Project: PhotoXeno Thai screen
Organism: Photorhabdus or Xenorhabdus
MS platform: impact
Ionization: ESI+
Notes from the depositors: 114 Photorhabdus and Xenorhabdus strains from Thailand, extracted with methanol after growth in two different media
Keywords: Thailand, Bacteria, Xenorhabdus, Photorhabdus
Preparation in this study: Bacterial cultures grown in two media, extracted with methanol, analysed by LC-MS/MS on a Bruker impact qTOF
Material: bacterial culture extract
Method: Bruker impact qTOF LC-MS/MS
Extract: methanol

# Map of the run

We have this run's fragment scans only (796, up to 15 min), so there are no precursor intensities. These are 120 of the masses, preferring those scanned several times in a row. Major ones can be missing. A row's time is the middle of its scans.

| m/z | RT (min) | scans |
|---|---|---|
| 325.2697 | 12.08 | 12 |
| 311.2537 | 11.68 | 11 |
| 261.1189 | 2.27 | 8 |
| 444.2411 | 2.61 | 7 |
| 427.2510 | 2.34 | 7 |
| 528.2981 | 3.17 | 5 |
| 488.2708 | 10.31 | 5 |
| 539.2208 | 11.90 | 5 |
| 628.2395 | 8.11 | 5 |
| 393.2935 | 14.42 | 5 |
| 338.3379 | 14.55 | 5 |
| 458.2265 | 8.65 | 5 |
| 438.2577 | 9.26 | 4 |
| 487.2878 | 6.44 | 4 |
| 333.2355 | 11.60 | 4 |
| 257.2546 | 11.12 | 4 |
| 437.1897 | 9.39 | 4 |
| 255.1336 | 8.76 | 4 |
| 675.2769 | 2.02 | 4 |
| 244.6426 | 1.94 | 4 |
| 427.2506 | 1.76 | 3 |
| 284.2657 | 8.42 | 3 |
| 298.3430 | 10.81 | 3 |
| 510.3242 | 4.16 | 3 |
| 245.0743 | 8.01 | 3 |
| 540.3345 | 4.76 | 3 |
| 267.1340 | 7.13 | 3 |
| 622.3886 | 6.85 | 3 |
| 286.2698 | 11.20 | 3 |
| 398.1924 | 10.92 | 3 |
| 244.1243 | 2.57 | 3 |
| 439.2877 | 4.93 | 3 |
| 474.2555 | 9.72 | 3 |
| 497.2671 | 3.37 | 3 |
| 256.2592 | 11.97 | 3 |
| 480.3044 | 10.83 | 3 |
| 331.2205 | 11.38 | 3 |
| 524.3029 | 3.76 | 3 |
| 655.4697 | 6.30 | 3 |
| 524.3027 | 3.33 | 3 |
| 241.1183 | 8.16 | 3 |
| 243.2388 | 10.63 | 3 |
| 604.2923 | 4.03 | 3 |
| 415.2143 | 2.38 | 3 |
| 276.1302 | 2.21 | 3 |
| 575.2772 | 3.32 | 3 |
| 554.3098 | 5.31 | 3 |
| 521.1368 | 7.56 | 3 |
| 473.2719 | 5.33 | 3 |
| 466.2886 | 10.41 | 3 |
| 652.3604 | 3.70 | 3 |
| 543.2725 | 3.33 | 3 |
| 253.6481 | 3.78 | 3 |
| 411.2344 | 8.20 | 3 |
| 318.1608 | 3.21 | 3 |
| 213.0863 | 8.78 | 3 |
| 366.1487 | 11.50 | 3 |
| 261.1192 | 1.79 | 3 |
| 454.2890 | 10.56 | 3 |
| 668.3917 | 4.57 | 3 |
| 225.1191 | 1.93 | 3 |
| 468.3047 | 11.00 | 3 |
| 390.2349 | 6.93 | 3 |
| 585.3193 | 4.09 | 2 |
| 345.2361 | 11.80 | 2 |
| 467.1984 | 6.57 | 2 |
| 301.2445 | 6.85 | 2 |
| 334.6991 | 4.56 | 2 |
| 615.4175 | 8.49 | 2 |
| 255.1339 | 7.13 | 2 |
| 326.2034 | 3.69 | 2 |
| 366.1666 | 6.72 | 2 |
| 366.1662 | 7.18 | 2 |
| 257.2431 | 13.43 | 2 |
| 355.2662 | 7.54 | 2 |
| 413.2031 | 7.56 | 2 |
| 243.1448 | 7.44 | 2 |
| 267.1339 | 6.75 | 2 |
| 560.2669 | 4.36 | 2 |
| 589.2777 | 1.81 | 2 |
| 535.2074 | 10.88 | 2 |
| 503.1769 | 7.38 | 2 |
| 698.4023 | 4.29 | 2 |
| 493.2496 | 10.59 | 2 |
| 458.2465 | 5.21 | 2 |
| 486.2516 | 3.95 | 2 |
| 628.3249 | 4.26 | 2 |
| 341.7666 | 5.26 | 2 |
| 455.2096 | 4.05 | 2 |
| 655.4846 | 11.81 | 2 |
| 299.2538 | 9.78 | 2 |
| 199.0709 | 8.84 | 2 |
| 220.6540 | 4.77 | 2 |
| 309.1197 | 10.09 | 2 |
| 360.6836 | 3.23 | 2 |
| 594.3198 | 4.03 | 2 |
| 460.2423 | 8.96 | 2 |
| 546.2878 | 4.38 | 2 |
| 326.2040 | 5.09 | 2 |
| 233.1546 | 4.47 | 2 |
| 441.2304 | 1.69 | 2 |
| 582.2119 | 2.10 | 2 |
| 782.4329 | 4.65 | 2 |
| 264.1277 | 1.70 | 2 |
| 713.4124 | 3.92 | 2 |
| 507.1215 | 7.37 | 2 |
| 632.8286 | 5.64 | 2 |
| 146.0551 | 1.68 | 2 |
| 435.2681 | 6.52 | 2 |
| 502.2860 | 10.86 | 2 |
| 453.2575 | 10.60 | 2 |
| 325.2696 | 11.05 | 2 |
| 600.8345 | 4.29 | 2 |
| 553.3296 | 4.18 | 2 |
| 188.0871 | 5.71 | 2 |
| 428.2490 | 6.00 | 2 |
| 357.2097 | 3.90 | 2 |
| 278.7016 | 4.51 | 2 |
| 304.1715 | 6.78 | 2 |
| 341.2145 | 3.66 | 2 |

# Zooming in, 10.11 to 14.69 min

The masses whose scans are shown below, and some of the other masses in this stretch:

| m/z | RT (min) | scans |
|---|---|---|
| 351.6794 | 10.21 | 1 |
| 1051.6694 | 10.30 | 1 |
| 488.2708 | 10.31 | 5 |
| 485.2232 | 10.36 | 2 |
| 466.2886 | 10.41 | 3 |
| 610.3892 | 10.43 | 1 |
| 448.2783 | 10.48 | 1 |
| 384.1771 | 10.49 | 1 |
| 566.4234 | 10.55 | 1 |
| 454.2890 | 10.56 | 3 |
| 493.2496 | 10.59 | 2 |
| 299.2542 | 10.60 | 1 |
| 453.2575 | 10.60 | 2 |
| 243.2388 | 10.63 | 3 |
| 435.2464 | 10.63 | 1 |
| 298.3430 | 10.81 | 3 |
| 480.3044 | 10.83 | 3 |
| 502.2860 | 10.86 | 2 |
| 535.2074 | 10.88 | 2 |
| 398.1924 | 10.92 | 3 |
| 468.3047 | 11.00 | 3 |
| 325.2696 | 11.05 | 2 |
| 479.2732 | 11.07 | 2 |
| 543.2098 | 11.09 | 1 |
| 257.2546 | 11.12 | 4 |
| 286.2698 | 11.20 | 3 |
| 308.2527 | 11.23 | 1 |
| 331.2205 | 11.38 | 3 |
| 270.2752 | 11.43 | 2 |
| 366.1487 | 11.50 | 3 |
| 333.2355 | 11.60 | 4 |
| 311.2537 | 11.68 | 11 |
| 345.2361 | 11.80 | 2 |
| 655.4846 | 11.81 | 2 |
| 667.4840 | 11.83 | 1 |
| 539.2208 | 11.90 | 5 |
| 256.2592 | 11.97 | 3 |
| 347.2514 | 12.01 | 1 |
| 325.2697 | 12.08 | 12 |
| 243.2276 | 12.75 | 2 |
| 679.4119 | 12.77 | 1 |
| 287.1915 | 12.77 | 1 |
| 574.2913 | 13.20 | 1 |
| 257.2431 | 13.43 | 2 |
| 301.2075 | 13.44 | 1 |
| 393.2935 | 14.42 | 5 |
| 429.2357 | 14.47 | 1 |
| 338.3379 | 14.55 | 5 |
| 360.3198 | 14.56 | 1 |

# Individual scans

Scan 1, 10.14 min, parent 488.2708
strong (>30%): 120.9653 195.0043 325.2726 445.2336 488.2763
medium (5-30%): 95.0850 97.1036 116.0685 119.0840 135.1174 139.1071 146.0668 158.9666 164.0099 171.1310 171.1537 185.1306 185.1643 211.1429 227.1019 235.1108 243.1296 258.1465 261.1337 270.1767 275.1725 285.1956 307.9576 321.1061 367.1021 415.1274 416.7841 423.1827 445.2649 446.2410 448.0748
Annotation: Tentatively the lipid LPE 17:1 (C22H44NO7P, [M+Na]+). Confidence 0.56.
Annotated peaks:
  95.0850 = C7H11+
  116.0685 = C5H10NO2+
  135.1174 = C10H15+
  139.1071 = C7H16NaO+
  445.2336 = C20H39NaO7P+ (C2H5N lost)
  445.2649 = C21H43NaO6P+ (HNCO lost)
  488.2763 = C22H44NNaO7P+ (precursor)

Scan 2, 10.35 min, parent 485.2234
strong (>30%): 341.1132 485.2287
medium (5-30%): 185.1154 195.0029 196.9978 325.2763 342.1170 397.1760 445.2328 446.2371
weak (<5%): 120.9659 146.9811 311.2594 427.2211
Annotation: Tentative composition C22H39NaO8P+. Confidence 0.58.
Ranked candidates for C22H39O8P [M+Na]+:
  CCCCOCCOCCOP(=O)(OCCOCCOCCCC)Oc1ccccc1 (in silico) 0.16
  something else 0.84
Annotated peaks:
  146.9811 = C2H5NaO4P+
  311.2594 = C19H35O3+
  341.1132 = C14H23NaO6P+
  485.2287 = C22H39NaO8P+ (precursor)

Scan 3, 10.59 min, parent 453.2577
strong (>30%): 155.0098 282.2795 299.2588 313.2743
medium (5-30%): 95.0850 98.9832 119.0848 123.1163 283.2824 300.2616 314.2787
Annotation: Ion C21H42O8P+, likely [M+H]+ of C21H41O8P; structure open. Confidence 0.74. Likely class: Glycerophospholipids. This scan alone may not settle the call.
Annotated peaks:
  95.0850 = C7H11+
  98.9832 = H4O4P+
  119.0848 = C9H11+
  123.1163 = C9H15+
  155.0098 = C3H8O5P+
  299.2588 = C18H35O3+
  313.2743 = C19H37O3+

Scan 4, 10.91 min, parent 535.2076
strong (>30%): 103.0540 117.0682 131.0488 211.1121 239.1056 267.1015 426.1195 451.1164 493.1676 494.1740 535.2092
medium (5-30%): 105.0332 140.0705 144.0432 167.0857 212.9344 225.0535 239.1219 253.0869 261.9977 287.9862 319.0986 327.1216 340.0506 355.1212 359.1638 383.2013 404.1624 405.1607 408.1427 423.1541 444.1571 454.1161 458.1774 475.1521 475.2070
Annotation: Ion C34H31O6+, likely [M+H]+ of C34H30O6; structure open. This scan alone may not settle the call. Confidence 0.90.
Ranked candidates for C34H30O6 [M+H]+:
  CC(C)C1=C(O)C(=O)C(C=Cc2ccccc2)=C(C2=C(C=Cc3ccccc3)C(=O)C(O)=C(C(C)C)C2=O)C1=O (in silico) 0.11
  something else 0.89
Annotated peaks:
  103.0540 = C8H7+
  105.0332 = C7H5O+
  117.0682 = C9H9+
  131.0488 = C9H7O+
  167.0857 = C13H11+
  211.1121 = C15H15O+
  225.0535 = C14H9O3+
  239.1056 = C16H15O2+
  253.0869 = C16H13O3+
  267.1015 = C17H15O3+
  327.1216 = C19H19O5+
  359.1638 = C24H23O3+
  383.2013 = C27H27O2+
  405.1607 = C32H21+
  423.1541 = C28H23O4+
  451.1164 = C28H19O6+ (C6H12 lost)
  475.1521 = C31H23O5+ (C3H8O lost)
  535.2092 = C34H31O6+ (precursor)

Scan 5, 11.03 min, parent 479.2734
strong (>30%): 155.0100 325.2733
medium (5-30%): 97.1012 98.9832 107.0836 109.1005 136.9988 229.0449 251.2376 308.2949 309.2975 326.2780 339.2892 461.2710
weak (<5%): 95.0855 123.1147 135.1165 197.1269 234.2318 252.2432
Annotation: Tentative composition C23H44O8P+. Confidence 0.81. Likely class: Glycerophospholipids.
Annotated peaks:
  95.0855 = C7H11+
  97.1012 = C7H13+
  98.9832 = H4O4P+
  107.0836 = C8H11+
  109.1005 = C8H13+
  123.1147 = C9H15+
  135.1165 = C10H15+
  136.9988 = C3H6O4P+
  197.1269 = C8H22O3P+
  229.0449 = C6H14O7P+
  251.2376 = C17H31O+
  325.2733 = C20H37O3+
  339.2892 = C21H39O3+

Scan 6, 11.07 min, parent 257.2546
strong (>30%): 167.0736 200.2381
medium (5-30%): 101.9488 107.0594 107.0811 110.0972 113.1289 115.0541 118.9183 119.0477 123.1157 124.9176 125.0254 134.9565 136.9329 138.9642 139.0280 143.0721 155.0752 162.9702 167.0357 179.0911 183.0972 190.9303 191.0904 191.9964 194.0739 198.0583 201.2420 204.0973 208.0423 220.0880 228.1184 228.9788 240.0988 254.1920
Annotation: Not annotated.

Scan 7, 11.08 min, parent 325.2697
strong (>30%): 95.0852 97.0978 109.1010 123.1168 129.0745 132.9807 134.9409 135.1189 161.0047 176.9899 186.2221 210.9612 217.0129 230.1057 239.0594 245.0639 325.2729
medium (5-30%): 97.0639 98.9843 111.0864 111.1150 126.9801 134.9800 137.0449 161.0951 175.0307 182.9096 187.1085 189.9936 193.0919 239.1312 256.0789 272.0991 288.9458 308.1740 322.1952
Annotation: Low-mass fragments fit 123.1168 C9H15+, 111.1150 C8H15+.

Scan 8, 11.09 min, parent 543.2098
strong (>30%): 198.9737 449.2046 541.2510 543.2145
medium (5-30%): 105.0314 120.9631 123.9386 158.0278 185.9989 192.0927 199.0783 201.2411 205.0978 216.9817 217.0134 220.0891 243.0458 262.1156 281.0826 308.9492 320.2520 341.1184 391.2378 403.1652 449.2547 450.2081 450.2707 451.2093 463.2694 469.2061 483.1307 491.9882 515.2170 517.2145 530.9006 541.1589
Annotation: Precursor loses CO to 515.2170, C2H2O3 to 469.2061.

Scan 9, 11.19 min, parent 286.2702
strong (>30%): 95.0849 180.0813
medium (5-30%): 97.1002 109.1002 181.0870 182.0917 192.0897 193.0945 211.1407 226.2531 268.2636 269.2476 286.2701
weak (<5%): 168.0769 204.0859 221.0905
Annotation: Tentative composition C17H36NO2+. Some main peaks are unassigned, so the spectrum may be mixed.

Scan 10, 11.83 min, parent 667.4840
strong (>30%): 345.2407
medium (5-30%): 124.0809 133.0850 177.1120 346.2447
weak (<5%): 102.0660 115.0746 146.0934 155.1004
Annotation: Tentative composition C40H68NaO6+. Another ion of the same compound would help confirm this. Confidence 0.77.
Annotated peaks:
  115.0746 = C6H11O2+

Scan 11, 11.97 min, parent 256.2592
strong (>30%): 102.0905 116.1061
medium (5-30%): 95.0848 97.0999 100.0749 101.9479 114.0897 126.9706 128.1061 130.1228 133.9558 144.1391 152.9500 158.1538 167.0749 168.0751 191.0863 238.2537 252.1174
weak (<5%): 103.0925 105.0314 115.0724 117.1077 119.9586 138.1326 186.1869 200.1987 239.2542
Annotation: Ion C16H34NO+, likely [M+H]+ of C16H33NO; structure open. Confidence 0.74.
Ranked candidates for C16H33NO [M+H]+:
  N,N-dimethyltetradecanamide, CCCCCCCCCCCCCC(=O)N(C)C 0.20
  something else 0.80
Annotated peaks:
  95.0848 = C7H11+
  97.0999 = C7H13+
  100.0749 = C5H10NO+
  102.0905 = C5H12NO+
  114.0897 = C6H12NO+
  116.1061 = C6H14NO+
  128.1061 = C7H14NO+
  130.1228 = C7H16NO+
  144.1391 = C8H18NO+
  158.1538 = C9H20NO+ (C7H14 lost)
  200.1987 = C12H26NO+ (C4H8 lost)
  238.2537 = C16H32N+ (H2O lost)

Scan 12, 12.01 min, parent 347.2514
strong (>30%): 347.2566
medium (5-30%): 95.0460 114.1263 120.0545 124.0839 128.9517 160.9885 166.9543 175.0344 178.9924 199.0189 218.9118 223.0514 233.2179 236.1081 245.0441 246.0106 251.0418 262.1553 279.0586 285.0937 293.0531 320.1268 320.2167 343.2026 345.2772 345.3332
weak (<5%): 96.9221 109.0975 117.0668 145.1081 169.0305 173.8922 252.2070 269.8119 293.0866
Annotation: The ion is C20H36NaO3+. Another ion of the same compound would help confirm this.

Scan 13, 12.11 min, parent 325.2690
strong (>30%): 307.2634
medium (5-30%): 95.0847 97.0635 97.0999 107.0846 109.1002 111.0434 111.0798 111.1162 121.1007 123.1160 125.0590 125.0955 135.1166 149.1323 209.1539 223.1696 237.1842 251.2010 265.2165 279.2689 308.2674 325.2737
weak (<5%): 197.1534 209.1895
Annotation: Tentative composition C20H37O3+. Confidence 0.68.
Annotated peaks:
  95.0847 = C7H11+
  97.0635 = C6H9O+
  97.0999 = C7H13+
  107.0846 = C8H11+
  109.1002 = C8H13+
  111.0434 = C6H7O2+
  111.0798 = C7H11O+
  111.1162 = C8H15+
  121.1007 = C9H13+
  123.1160 = C9H15+
  125.0590 = C7H9O2+
  125.0955 = C8H13O+
  135.1166 = C10H15+
  149.1323 = C11H17+
  197.1534 = C12H21O2+
  209.1539 = C13H21O2+
  209.1895 = C14H25O+
  223.1696 = C14H23O2+
  237.1842 = C15H25O2+ (C5H12O lost)
  251.2010 = C16H27O2+ (C4H10O lost)
  265.2165 = C17H29O2+ (C3H8O lost)
  279.2689 = C19H35O+ (CH2O2 lost)
  307.2634 = C20H35O2+ (H2O lost)
  325.2737 = C20H37O3+ (precursor)

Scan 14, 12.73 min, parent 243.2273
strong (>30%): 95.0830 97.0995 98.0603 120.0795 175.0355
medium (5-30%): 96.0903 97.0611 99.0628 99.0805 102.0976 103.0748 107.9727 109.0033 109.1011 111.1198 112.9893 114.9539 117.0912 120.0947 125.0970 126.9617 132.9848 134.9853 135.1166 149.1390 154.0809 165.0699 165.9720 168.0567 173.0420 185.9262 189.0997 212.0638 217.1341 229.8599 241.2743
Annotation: Unknown.

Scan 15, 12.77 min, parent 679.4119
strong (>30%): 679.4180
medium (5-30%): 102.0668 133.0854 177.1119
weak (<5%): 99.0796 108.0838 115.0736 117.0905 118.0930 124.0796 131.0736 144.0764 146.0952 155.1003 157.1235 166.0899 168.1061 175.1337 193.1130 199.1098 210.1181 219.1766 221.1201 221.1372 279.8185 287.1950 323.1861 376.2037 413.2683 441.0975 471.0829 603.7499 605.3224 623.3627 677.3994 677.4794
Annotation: [M+Na]+ of C39H60O8; best candidate, uncertain: CC(C)(C)c1cc(CCC(=O)OCC(CO)(CO)COC(=O)CCc2cc(C(C)(C)C)c(O)c(C(C)(C)C)c2)cc(C(C)(C)C)c1O. This scan alone may not settle the call. Confidence 0.50.
Ranked candidates for C39H60O8 [M+Na]+:
  CC(C)(C)c1cc(CCC(=O)OCC(CO)(CO)COC(=O)CCc2cc(C(C)(C)C)c(O)c(C(C)(C)C)c2)cc(C(C)(C)C)c1O 0.50
  something else 0.50
Annotated peaks:
  99.0796 = C6H11O+
  115.0736 = C6H11O2+
  117.0905 = C6H13O2+
  175.1337 = C9H19O3+
  287.1950 = C17H28NaO2+
  323.1861 = C18H27O5+
  679.4180 = C39H60NaO8+ (precursor)

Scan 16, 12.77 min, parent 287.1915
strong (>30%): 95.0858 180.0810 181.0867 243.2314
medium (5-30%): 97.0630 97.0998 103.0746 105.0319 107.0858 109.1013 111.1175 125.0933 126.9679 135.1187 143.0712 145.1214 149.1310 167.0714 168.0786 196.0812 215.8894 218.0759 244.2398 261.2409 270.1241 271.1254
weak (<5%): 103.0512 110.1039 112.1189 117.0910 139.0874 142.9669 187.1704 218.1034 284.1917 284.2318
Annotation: Low-mass fragments fit 111.1175 C8H15+, 109.1013 C8H13+, 107.0858 C8H11+, 95.0858 C7H11+.

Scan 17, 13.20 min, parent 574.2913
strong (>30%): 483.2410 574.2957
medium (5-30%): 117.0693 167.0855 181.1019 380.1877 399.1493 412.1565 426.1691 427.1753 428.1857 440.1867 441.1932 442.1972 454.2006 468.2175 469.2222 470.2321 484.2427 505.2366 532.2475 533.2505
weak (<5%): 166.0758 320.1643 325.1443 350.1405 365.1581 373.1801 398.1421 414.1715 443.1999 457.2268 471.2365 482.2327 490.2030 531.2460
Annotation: Tentative formulas, best first: C38H40NO4+ 0.18. Precursor loses C3H6 to 532.2475.

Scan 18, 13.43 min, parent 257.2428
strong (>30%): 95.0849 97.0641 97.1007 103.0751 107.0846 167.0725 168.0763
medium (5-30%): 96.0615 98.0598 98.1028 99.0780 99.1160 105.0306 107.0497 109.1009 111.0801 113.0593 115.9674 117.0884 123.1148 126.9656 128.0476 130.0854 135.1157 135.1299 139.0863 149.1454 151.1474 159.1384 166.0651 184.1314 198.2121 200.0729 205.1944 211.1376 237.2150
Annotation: Not annotated.

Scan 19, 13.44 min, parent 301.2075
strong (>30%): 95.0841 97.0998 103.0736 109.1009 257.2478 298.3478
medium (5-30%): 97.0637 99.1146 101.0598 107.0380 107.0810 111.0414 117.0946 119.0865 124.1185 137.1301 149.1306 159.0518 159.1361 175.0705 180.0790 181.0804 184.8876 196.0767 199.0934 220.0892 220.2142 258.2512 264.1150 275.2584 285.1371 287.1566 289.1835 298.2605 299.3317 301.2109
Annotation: Low-mass fragments fit 99.1146 C7H15+, 97.0998 C7H13+.

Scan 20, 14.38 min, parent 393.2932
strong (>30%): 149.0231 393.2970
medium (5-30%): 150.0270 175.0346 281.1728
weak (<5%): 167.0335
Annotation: Ion C22H42NaO4+, likely [M+Na]+ of C22H42O4; structure open.

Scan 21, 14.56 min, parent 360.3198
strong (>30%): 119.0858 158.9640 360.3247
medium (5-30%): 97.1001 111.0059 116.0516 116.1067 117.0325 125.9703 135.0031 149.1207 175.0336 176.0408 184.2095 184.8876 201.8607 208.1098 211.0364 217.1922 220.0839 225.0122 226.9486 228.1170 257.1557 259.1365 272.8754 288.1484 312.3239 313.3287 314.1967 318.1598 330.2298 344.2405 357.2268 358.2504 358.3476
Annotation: Tentative composition C22H43NNaO+. Another ion of the same compound would help confirm this. Some main peaks are unassigned, so the spectrum may be mixed.

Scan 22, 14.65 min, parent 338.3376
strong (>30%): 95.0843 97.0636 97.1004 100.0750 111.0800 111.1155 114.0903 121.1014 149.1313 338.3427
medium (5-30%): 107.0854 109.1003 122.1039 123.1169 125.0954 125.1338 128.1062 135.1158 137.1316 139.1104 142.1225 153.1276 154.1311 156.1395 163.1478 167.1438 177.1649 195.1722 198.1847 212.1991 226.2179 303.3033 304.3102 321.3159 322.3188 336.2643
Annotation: Tentatively the lipid FA 22:1 amide (C22H43NO, [M+H]+). Confidence 0.50.
Annotated peaks:
  95.0843 = C7H11+
  97.0636 = C6H9O+
  97.1004 = C7H13+
  100.0750 = C5H10NO+
  107.0854 = C8H11+
  109.1003 = C8H13+
  111.0800 = C7H11O+
  111.1155 = C8H15+
  114.0903 = C6H12NO+
  121.1014 = C9H13+
  123.1169 = C9H15+
  125.0954 = C8H13O+
  128.1062 = C7H14NO+
  135.1158 = C10H15+
  137.1316 = C10H17+
  139.1104 = C9H15O+
  142.1225 = C8H16NO+
  149.1313 = C11H17+
  153.1276 = C10H17O+
  163.1478 = C12H19+
  167.1438 = C11H19O+
  195.1722 = C13H23O+
  198.1847 = C12H24NO+
  212.1991 = C13H26NO+
  226.2179 = C14H28NO+
  303.3033 = C22H39+ (H2O + NH3 lost)
  321.3159 = C22H41O+ (NH3 lost)
  338.3427 = C22H44NO+ (precursor)

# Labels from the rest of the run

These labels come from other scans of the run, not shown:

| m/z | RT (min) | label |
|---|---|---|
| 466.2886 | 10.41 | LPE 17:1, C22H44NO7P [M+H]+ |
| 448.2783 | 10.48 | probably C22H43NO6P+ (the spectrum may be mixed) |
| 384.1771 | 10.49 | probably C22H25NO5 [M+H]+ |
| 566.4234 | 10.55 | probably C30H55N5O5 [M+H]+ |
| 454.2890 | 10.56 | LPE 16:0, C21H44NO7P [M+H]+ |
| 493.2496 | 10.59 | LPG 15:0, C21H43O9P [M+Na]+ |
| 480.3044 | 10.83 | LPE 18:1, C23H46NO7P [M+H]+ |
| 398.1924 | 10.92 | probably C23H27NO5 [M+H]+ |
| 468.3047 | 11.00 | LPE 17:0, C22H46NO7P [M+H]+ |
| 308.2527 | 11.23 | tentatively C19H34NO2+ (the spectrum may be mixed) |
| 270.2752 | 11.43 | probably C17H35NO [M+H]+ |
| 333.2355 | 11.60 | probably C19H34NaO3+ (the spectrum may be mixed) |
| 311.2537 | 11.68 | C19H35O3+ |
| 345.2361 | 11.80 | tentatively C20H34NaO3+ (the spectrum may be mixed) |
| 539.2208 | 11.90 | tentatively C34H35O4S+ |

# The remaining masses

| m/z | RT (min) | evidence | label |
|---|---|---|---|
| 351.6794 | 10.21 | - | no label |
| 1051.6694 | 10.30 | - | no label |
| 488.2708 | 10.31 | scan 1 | tentatively LPE 17:1, C22H44NO7P [M+Na]+, often an added standard |
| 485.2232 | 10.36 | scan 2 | tentatively C22H39NaO8P+ |
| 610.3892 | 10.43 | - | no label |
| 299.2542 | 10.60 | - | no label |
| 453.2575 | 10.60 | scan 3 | probably C21H41O8P [M+H]+ |
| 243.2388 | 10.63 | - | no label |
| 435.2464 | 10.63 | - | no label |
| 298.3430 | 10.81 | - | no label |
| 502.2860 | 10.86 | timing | probably [M+Na]+ of the molecule that gives 480.3044 (LPE 18:1) |
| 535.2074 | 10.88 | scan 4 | probably C34H30O6 [M+H]+ |
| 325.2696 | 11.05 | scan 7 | no label |
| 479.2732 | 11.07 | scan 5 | tentatively C23H44O8P+ |
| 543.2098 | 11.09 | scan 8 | no label |
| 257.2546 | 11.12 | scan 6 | no label |
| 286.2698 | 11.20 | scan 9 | tentatively C17H36NO2+ (the spectrum may be mixed) |
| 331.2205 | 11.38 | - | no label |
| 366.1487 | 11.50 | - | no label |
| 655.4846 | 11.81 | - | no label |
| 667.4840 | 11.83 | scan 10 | tentatively C40H68NaO6+ |
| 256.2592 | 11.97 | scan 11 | probably C16H33NO [M+H]+ |
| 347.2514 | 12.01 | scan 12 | probably C20H36NaO3+ |
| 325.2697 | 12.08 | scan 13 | tentatively C20H37O3+ |
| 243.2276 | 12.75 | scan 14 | no label |
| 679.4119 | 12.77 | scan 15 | tentatively CC(C)(C)c1cc(CCC(=O)OCC(CO)(CO)COC(=O)CCc2cc(C(C)(C)C)c(O)c(C(C)(C)C)c2)cc(C(C)(C)C)c1O, C39H60O8 [M+Na]+, usually a lab contaminant |
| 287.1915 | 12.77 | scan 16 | no label |
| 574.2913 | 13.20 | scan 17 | no label |
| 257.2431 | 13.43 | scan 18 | no label |
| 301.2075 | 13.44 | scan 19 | no label |
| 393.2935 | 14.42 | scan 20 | probably C22H42O4 [M+Na]+ |
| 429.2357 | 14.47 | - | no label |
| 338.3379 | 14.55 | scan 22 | tentatively FA 22:1 amide, C22H43NO [M+H]+, usually a lab contaminant |
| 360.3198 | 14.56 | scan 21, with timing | probably [M+Na]+ of the molecule that gives 338.3379 (tentatively FA 22:1 amide), usually a lab contaminant |

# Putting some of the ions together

- At 10.83 min, 2 masses probably come from one molecule, LPE 18:1 (C23H46NO7P): 480.3044 [M+H]+ and 502.2860 [M+Na]+.
- At 14.55 min, 2 masses probably come from one molecule, tentatively FA 22:1 amide (C22H43NO), usually a lab contaminant: 338.3379 [M+H]+ and 360.3198 [M+Na]+.